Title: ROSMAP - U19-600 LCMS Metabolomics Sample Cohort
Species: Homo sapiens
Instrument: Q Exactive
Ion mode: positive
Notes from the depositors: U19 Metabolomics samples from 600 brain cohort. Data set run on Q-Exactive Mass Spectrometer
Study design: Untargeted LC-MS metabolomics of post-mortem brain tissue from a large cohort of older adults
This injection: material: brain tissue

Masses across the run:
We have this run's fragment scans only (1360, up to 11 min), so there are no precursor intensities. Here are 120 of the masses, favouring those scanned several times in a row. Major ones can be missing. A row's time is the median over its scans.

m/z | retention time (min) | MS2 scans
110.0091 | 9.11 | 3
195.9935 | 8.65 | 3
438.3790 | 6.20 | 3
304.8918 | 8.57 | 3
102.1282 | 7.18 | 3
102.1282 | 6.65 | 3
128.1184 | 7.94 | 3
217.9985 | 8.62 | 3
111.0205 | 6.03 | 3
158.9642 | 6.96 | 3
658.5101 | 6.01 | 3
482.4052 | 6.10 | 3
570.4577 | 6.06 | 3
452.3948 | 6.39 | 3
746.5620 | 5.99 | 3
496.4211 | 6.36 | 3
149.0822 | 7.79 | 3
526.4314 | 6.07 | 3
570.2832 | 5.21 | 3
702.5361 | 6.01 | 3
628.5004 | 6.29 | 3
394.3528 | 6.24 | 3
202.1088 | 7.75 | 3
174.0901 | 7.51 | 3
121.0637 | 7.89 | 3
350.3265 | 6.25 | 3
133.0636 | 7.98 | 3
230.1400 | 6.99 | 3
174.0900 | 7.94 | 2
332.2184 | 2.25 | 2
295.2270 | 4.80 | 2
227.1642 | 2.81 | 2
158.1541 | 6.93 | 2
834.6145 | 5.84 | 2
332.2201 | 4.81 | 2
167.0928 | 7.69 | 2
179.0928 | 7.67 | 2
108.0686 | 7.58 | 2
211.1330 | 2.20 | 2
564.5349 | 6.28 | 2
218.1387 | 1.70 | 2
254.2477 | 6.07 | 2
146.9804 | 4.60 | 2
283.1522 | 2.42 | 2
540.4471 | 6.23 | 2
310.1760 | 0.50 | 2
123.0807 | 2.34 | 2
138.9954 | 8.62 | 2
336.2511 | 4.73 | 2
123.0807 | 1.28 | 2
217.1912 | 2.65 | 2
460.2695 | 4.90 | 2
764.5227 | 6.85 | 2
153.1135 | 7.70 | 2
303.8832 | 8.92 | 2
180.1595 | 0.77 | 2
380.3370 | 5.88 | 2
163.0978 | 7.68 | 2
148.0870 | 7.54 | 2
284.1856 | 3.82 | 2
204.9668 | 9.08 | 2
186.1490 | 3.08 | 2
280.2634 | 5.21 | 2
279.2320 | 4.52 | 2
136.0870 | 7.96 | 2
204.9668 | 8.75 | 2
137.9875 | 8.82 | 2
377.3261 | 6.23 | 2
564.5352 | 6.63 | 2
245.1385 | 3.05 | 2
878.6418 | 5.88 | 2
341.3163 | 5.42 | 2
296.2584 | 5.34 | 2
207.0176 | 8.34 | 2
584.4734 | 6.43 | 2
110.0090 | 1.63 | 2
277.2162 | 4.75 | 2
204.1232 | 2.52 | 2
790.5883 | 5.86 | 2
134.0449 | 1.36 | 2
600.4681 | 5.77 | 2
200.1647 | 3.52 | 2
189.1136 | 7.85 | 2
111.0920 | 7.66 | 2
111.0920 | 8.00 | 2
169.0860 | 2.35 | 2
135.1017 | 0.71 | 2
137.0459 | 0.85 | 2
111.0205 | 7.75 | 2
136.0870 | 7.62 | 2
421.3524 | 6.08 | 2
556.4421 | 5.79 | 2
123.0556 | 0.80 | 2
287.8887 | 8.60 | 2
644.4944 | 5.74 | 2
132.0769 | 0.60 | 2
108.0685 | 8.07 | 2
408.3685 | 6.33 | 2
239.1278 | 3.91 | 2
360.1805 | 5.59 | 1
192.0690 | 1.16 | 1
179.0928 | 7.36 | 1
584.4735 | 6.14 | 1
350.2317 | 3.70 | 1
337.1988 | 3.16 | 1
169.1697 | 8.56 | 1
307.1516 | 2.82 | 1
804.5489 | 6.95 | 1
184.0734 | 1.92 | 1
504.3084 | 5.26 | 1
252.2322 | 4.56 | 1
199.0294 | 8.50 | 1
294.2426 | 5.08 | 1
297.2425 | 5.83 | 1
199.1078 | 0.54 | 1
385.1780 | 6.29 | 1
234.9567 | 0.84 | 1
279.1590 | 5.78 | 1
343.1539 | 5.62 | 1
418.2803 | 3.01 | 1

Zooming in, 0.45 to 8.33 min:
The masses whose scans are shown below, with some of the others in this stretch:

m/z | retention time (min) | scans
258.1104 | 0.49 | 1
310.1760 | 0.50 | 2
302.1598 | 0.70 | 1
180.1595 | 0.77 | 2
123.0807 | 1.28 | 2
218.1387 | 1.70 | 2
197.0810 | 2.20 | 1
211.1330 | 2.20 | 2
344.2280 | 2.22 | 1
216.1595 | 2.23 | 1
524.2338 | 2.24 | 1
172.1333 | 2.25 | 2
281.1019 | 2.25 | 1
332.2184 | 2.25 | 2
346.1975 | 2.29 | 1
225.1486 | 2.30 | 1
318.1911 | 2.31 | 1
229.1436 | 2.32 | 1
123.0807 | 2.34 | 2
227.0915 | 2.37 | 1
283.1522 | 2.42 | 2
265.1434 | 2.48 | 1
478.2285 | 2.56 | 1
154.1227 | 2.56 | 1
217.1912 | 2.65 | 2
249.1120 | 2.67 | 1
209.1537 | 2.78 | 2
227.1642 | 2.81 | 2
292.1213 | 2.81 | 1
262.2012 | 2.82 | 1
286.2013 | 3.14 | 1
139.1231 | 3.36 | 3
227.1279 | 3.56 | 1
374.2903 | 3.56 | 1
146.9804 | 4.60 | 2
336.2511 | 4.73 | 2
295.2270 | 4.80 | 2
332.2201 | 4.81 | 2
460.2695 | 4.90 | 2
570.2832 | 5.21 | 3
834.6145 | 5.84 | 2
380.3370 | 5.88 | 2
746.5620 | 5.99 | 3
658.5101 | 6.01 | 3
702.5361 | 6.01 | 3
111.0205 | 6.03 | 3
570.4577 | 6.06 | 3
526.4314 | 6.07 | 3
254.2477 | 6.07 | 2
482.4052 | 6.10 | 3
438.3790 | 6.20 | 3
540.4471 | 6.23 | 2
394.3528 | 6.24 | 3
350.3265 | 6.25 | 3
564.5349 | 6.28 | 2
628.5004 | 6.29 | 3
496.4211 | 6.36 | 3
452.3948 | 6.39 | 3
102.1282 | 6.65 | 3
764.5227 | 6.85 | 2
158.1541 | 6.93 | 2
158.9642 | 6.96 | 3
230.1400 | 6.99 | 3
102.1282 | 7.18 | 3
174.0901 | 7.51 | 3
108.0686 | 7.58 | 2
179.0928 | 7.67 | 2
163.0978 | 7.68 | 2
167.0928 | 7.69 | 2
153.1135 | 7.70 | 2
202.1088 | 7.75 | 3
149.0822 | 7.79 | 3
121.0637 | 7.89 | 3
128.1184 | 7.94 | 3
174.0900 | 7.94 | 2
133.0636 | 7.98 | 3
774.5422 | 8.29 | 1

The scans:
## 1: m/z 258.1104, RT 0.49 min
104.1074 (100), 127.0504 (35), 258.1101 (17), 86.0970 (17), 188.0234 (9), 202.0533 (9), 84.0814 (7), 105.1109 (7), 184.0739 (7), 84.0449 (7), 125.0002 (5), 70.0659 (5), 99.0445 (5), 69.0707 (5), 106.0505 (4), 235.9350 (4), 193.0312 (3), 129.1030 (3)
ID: Fragment formulas: 184.0739 C5H15NO4P+, 104.1074 C5H14NO+, 86.0970 C5H12N+, 84.0814 C5H10N+. The ion is C8H21NO6P+. (p = 0.98) Class: Glycerophospholipids.

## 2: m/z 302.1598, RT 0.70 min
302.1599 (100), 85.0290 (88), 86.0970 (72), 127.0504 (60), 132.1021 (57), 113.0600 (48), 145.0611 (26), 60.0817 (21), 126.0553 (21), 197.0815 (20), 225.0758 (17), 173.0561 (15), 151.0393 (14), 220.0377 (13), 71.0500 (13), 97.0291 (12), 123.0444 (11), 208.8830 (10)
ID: Fragments: 86.0970 C5H12N+, 85.0290 C4H5O2+. CAR 7:2;O2, C14H23NO6, [M+H]+; acylcarnitine by its class-specific fragments.

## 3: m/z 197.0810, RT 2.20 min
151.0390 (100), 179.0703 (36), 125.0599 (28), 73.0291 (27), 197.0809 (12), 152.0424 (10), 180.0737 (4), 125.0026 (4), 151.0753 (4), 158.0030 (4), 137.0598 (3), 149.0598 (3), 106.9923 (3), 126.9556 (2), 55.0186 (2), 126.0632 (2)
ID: Assigned product ions: 179.0703 C10H11O3+, 151.0390 C8H7O3+. Likely formula C10H12O4 ([M+H]+, ion C10H13O4+). (p = 1.00). Class: Organooxygen compounds.
Ranked candidates for C10H12O4 [M+H]+:
beta-Hydroxypropiovanillone, COc1cc(C(=O)CCO)ccc1O 12%
not listed 88%

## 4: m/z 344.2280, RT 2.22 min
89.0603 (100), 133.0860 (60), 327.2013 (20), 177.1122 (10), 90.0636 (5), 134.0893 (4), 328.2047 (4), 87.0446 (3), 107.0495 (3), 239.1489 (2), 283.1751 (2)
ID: Fragment formulas: 177.1122 C8H17O4+, 133.0860 C6H13O3+, 89.0603 C4H9O2+. C14H30O8, seen as [M+NH4]+; assigned to heptaethylene glycol, OCCOCCOCCOCCOCCOCCOCCO. (p = 0.96). Class: Organooxygen compounds.
Ranked candidates for C14H30O8 [M+NH4]+:
heptaethylene glycol, OCCOCCOCCOCCOCCOCCOCCO 96%
not listed 4%

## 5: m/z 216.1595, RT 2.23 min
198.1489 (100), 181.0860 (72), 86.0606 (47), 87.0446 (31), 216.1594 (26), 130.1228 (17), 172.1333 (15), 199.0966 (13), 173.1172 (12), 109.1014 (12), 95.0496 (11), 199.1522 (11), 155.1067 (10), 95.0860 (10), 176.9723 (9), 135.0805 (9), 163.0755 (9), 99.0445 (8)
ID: Peaks explained: 198.1489 C11H20NO2+, 173.1172 C9H17O3+, 172.1333 C9H18NO2+, 130.1228 C7H16NO+, 87.0446 C4H7O2+, 86.0606 C4H8NO+. Likely formula C11H21NO3 ([M+H]+, ion C11H22NO3+). (p = 0.93)

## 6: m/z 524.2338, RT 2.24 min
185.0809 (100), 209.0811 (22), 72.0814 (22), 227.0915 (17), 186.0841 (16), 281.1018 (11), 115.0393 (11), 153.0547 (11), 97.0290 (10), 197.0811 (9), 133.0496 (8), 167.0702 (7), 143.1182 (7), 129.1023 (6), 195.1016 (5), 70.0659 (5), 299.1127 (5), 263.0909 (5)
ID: Peaks explained: 209.0811 C11H13O4+, 185.0809 C9H13O4+. The ion is C22H38NO13+. (p = 0.98) Class: Organooxygen compounds.

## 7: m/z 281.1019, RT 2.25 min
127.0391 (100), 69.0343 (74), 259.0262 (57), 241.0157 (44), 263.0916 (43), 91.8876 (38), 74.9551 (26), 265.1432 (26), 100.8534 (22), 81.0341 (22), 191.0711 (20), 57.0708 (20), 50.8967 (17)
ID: Fragment formulas: 263.0916 C14H15O5+, 127.0391 C6H7O3+, 81.0341 C5H5O+, 69.0343 C4H5O+. The ion is C14H17O6+. May be an in-source fragment. (p = 0.94)

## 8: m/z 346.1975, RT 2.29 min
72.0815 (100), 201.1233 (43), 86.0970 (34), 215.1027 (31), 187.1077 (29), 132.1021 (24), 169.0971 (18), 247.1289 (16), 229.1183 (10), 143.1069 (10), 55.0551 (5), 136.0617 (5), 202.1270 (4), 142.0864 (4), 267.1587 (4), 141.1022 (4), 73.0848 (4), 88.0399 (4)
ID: Assigned product ions: 201.1233 C9H17N2O3+, 72.0815 C4H10N+. Likely formula C15H27N3O6 ([M+H]+, ion C15H28N3O6+). (p = 0.97). Class: Polypeptides.
Ranked candidates for C15H27N3O6 [M+H]+:
Val-Asp-Ile, CCC(C)C(NC(=O)C(CC(=O)O)NC(=O)C(N)C(C)C)C(=O)O 9%
Val-Asp-Leu, CC(C)CC(NC(=O)C(CC(=O)O)NC(=O)C(N)C(C)C)C(=O)O 7%
not listed 84%

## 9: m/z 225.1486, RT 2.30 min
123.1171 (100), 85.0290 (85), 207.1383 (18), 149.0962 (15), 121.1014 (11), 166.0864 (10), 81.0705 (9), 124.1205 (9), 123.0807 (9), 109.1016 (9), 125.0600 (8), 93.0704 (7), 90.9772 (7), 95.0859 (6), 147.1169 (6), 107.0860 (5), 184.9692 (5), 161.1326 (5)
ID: Assigned product ions: 123.1171 C9H15+, 85.0290 C4H5O2+. The ion is C13H21O3+. (p = 1.00)

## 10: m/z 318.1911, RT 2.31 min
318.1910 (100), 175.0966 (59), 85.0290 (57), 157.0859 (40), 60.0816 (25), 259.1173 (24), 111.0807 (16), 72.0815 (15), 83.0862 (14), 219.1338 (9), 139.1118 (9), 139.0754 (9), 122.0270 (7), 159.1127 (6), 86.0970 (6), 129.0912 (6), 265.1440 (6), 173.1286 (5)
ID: Peaks explained: 175.0966 C8H15O4+, 157.0859 C8H13O3+, 111.0807 C7H11O+, 85.0290 C4H5O2+, 72.0815 C4H10N+, 60.0816 C3H10N+. Level 3: CAR 8:1;O2 | C15H27NO6 | [M+H]+.

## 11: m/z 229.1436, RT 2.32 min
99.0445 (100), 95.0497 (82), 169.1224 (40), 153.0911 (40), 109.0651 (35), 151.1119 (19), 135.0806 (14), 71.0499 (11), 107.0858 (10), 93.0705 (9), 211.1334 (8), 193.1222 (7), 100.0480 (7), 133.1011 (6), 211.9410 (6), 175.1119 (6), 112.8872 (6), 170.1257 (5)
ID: Likely formula C12H20O4 ([M+H]+, ion C12H21O4+). (p = 0.94)

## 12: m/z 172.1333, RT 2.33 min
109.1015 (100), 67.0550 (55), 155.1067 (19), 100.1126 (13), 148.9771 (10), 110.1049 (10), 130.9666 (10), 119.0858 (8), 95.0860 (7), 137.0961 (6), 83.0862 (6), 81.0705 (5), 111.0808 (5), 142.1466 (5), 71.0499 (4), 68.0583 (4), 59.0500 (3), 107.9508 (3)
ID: Assigned product ions: 155.1067 C9H15O2+, 137.0961 C9H13O+, 119.0858 C9H11+, 109.1015 C8H13+, 95.0860 C7H11+, 67.0550 C5H7+. Likely formula C9H14O2 ([M+NH4]+, ion C9H18NO2+). (p = 0.90)

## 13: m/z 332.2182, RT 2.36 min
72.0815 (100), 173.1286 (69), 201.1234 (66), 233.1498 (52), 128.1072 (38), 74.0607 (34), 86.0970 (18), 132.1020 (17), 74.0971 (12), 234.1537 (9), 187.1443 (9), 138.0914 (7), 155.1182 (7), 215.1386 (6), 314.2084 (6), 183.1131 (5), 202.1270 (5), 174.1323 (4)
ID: The ion is C15H30N3O5+. (p = 1.00) Class: Polypeptides.

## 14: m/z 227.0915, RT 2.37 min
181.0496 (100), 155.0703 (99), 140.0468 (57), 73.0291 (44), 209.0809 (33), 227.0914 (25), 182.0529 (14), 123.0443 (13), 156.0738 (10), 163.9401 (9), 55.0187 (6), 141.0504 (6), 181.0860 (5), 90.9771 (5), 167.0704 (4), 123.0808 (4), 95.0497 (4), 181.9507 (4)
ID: Fragments: 209.0809 C11H13O4+, 181.0496 C9H9O4+, 155.0703 C8H11O3+, 123.0443 C7H7O2+, 73.0291 C3H5O2+, 55.0187 C3H3O+. Likely formula C11H14O5 ([M+H]+, ion C11H15O5+). (p = 0.99). Class: Organooxygen compounds.
Ranked candidates for C11H14O5 [M+H]+:
COc1cc(C(=O)CCO)cc(OC)c1O 44%
COc1cc(C(=O)CCO)cc(CO)c1O 3%
not listed 53%

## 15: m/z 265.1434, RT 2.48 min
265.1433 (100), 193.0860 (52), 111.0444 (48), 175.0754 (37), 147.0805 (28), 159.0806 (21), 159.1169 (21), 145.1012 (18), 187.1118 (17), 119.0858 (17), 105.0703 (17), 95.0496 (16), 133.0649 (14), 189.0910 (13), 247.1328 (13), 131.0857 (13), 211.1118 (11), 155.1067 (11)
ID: The ion is C15H21O4+. (p = 1.00)

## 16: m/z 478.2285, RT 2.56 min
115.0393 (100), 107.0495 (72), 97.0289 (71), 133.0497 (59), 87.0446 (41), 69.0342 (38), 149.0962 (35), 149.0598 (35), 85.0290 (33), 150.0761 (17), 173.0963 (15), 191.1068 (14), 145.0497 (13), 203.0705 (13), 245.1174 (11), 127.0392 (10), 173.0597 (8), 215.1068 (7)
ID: Assigned ions: 133.0497 C5H9O4+, 115.0393 C5H7O3+, 107.0495 C7H7O+, 97.0289 C5H5O2+. The ion is C21H36NO11+. (p = 1.00) Class: Fatty Acyls.

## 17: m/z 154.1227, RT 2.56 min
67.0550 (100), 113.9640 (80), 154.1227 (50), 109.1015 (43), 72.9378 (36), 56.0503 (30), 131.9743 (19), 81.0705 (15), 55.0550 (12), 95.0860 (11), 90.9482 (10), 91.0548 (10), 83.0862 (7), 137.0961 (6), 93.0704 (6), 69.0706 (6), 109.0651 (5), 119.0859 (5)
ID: Assigned product ions: 109.1015 C8H13+, 95.0860 C7H11+, 81.0705 C6H9+, 67.0550 C5H7+, 56.0503 C3H6N+, 55.0550 C4H7+. The ion is C9H16NO+. (p = 0.99)

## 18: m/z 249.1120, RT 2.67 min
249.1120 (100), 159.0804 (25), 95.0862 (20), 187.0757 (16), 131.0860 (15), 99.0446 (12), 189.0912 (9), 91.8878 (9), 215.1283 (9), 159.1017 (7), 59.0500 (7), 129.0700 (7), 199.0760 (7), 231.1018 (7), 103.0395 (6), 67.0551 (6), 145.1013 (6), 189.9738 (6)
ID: The ion is C14H17O4+. (p = 0.98)

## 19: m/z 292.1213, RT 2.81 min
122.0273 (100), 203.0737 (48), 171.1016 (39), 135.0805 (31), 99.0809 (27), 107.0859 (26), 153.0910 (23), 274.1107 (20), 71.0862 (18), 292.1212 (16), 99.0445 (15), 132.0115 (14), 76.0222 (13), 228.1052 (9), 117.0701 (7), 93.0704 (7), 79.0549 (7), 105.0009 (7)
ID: Fragments: 203.0737 C9H15O3S+, 171.1016 C9H15O3+, 135.0805 C9H11O+, 122.0273 C3H8NO2S+. Likely formula C12H21NO5S ([M+H]+, ion C12H22NO5S+). (p = 0.99) Class: Carboxylic acids and derivatives.

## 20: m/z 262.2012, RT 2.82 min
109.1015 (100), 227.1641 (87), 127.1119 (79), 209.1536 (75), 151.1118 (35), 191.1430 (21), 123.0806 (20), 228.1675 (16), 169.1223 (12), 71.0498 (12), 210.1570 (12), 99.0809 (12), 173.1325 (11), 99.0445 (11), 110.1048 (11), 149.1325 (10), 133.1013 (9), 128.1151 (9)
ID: Fragment formulas: 227.1641 C13H23O3+, 209.1536 C13H21O2+, 127.1119 C8H15O+, 109.1015 C8H13+. Likely formula C13H24O4 ([M+NH4]+, ion C13H28NO4+). (p = 0.99).
Ranked candidates for C13H24O4 [M+NH4]+:
CC(=O)CCC(O)C1(C)CCC(C(C)(C)O)O1 11%
not listed 89%

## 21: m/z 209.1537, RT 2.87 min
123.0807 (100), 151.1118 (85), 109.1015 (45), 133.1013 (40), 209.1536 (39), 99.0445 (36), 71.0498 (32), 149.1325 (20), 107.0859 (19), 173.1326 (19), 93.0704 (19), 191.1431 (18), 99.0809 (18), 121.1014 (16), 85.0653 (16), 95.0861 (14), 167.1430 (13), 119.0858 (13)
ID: Assigned ions: 151.1118 C10H15O+, 123.0807 C8H11O+. The ion is C13H21O2+. (p = 1.00)

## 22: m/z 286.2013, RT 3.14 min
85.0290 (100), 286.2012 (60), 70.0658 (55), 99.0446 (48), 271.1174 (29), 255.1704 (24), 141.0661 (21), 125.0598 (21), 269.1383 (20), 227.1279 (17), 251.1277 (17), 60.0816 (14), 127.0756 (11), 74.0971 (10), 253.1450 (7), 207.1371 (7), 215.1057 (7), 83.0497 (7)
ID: Fragments: 85.0290 C4H5O2+, 70.0658 C4H8N+. acylcarnitine; CAR 8:1; C15H27NO4; [M+H]+.

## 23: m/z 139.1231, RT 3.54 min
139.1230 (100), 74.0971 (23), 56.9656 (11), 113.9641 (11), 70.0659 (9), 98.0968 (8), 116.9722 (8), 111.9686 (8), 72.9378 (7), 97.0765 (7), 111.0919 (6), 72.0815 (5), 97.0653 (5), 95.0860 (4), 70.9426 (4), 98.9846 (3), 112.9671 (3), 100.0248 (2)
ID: Neutral losses: C2H4 to 111.0919, C3H6 to 97.0765. The ion is C8H15N2+. This scan alone may not settle the call.

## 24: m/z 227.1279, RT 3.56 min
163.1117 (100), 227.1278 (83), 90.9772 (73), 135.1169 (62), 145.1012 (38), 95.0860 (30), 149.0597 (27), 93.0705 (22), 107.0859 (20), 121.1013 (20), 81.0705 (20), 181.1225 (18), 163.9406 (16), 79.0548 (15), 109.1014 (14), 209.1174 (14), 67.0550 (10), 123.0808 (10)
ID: Neutral losses: CH2O2 to 181.1225, CH2O2 + H2O to 163.1117, C5H8O4 to 95.0860, C6H10O4 to 81.0705. Likely formula C12H18O4 ([M+H]+, ion C12H19O4+). (p = 0.88)

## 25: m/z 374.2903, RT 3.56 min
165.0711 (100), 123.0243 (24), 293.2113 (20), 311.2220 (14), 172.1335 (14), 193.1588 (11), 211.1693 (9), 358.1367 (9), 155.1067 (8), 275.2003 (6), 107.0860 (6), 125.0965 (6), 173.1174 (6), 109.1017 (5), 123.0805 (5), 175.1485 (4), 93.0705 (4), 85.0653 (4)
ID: Fragment formulas: 311.2220 C18H31O4+, 293.2113 C18H29O3+. Likely formula C20H36O5 ([M+NH4]+, ion C20H40NO5+).

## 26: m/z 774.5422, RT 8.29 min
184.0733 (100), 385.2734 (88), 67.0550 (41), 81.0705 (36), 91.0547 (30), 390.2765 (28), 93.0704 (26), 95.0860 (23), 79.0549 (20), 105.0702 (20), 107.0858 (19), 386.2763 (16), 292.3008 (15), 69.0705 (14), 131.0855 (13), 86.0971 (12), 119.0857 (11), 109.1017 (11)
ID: Assigned ions: 385.2734 C18H42O6P+, 184.0733 C5H15NO4P+, 81.0705 C6H9+, 67.0550 C5H7+. The ion is C45H77NO7P+. (p = 0.94) Class: Glycerophospholipids.

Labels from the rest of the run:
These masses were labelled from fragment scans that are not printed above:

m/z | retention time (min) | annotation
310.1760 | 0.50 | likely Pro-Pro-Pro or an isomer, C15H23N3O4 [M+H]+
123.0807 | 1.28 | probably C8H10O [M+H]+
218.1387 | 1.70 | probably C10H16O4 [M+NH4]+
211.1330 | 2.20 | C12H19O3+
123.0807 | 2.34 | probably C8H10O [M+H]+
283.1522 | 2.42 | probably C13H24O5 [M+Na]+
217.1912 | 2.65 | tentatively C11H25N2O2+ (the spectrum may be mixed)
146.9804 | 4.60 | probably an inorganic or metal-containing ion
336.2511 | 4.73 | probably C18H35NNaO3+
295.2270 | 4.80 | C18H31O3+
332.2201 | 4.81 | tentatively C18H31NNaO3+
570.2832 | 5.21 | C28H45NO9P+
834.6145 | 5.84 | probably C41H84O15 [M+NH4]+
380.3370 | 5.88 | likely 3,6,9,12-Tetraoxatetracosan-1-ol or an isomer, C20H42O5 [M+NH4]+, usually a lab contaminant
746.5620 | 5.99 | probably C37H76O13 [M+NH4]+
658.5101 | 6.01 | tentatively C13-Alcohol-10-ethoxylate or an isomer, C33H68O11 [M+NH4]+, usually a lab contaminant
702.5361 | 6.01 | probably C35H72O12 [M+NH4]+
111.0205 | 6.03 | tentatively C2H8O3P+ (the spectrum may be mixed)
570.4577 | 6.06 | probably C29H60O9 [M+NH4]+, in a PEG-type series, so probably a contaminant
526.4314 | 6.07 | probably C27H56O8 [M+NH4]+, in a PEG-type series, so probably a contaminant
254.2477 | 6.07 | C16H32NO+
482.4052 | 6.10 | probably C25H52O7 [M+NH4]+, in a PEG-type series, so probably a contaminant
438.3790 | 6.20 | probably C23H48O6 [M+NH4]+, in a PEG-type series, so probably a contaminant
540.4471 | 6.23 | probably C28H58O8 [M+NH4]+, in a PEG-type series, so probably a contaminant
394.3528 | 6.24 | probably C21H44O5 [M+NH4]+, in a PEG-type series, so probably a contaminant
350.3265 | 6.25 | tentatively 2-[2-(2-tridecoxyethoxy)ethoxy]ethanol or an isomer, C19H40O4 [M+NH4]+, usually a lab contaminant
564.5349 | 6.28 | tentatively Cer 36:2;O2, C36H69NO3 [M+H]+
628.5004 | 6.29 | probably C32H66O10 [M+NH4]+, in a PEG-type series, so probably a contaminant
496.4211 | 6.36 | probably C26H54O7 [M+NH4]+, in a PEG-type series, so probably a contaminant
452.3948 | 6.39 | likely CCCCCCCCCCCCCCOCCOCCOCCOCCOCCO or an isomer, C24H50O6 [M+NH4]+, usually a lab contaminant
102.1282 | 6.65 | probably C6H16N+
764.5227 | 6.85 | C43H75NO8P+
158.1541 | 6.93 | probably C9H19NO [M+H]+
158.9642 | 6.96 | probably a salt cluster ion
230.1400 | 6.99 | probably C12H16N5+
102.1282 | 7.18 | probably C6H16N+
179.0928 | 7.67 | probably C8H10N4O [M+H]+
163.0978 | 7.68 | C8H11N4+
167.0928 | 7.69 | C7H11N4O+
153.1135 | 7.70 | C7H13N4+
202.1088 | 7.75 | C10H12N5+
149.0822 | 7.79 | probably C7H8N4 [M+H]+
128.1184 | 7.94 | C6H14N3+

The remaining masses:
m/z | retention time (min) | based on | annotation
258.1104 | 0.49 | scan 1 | C8H21NO6P+
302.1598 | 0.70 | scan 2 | CAR 7:2;O2, C14H23NO6 [M+H]+
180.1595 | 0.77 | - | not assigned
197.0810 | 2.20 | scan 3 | probably C10H12O4 [M+H]+
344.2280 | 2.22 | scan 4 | heptaethylene glycol, C14H30O8 [M+NH4]+, usually a lab contaminant
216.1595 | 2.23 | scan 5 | probably C11H21NO3 [M+H]+
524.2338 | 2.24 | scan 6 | C22H38NO13+
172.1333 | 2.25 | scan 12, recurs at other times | probably C9H14O2 [M+NH4]+ (perhaps background, or a peak's tail)
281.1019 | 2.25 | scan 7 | C14H17O6+
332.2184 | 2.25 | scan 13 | C15H30N3O5+
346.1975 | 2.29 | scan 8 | probably C15H27N3O6 [M+H]+
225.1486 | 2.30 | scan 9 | C13H21O3+
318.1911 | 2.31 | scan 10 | CAR 8:1;O2, C15H27NO6 [M+H]+
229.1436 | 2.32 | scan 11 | probably C12H20O4 [M+H]+
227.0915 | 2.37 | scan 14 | probably C11H14O5 [M+H]+
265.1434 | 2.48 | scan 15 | C15H21O4+
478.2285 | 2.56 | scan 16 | C21H36NO11+
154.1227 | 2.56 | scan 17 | C9H16NO+
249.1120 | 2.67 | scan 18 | C14H17O4+
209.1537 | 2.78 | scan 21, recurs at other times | C13H21O2+ (perhaps background, or a peak's tail)
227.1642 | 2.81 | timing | probably [M+H-H2O]+ of the molecule that gives 262.2012 (C13H24O4)
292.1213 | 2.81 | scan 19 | probably C12H21NO5S [M+H]+
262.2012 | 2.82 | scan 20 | probably C13H24O4 [M+NH4]+
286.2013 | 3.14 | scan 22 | CAR 8:1, C15H27NO4 [M+H]+
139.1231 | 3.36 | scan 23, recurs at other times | probably C8H15N2+ (perhaps background, or a peak's tail)
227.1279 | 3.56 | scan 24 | probably C12H18O4 [M+H]+
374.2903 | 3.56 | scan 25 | probably C20H36O5 [M+NH4]+
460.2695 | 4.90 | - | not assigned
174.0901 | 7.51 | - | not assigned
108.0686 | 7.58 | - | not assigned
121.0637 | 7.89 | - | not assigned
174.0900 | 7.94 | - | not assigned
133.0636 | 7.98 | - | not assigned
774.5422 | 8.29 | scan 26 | C45H77NO7P+

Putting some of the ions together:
- At 2.82 min, 2 masses probably come from one molecule, C13H24O4: 262.2012 [M+NH4]+ and 227.1642 [M+H-H2O]+.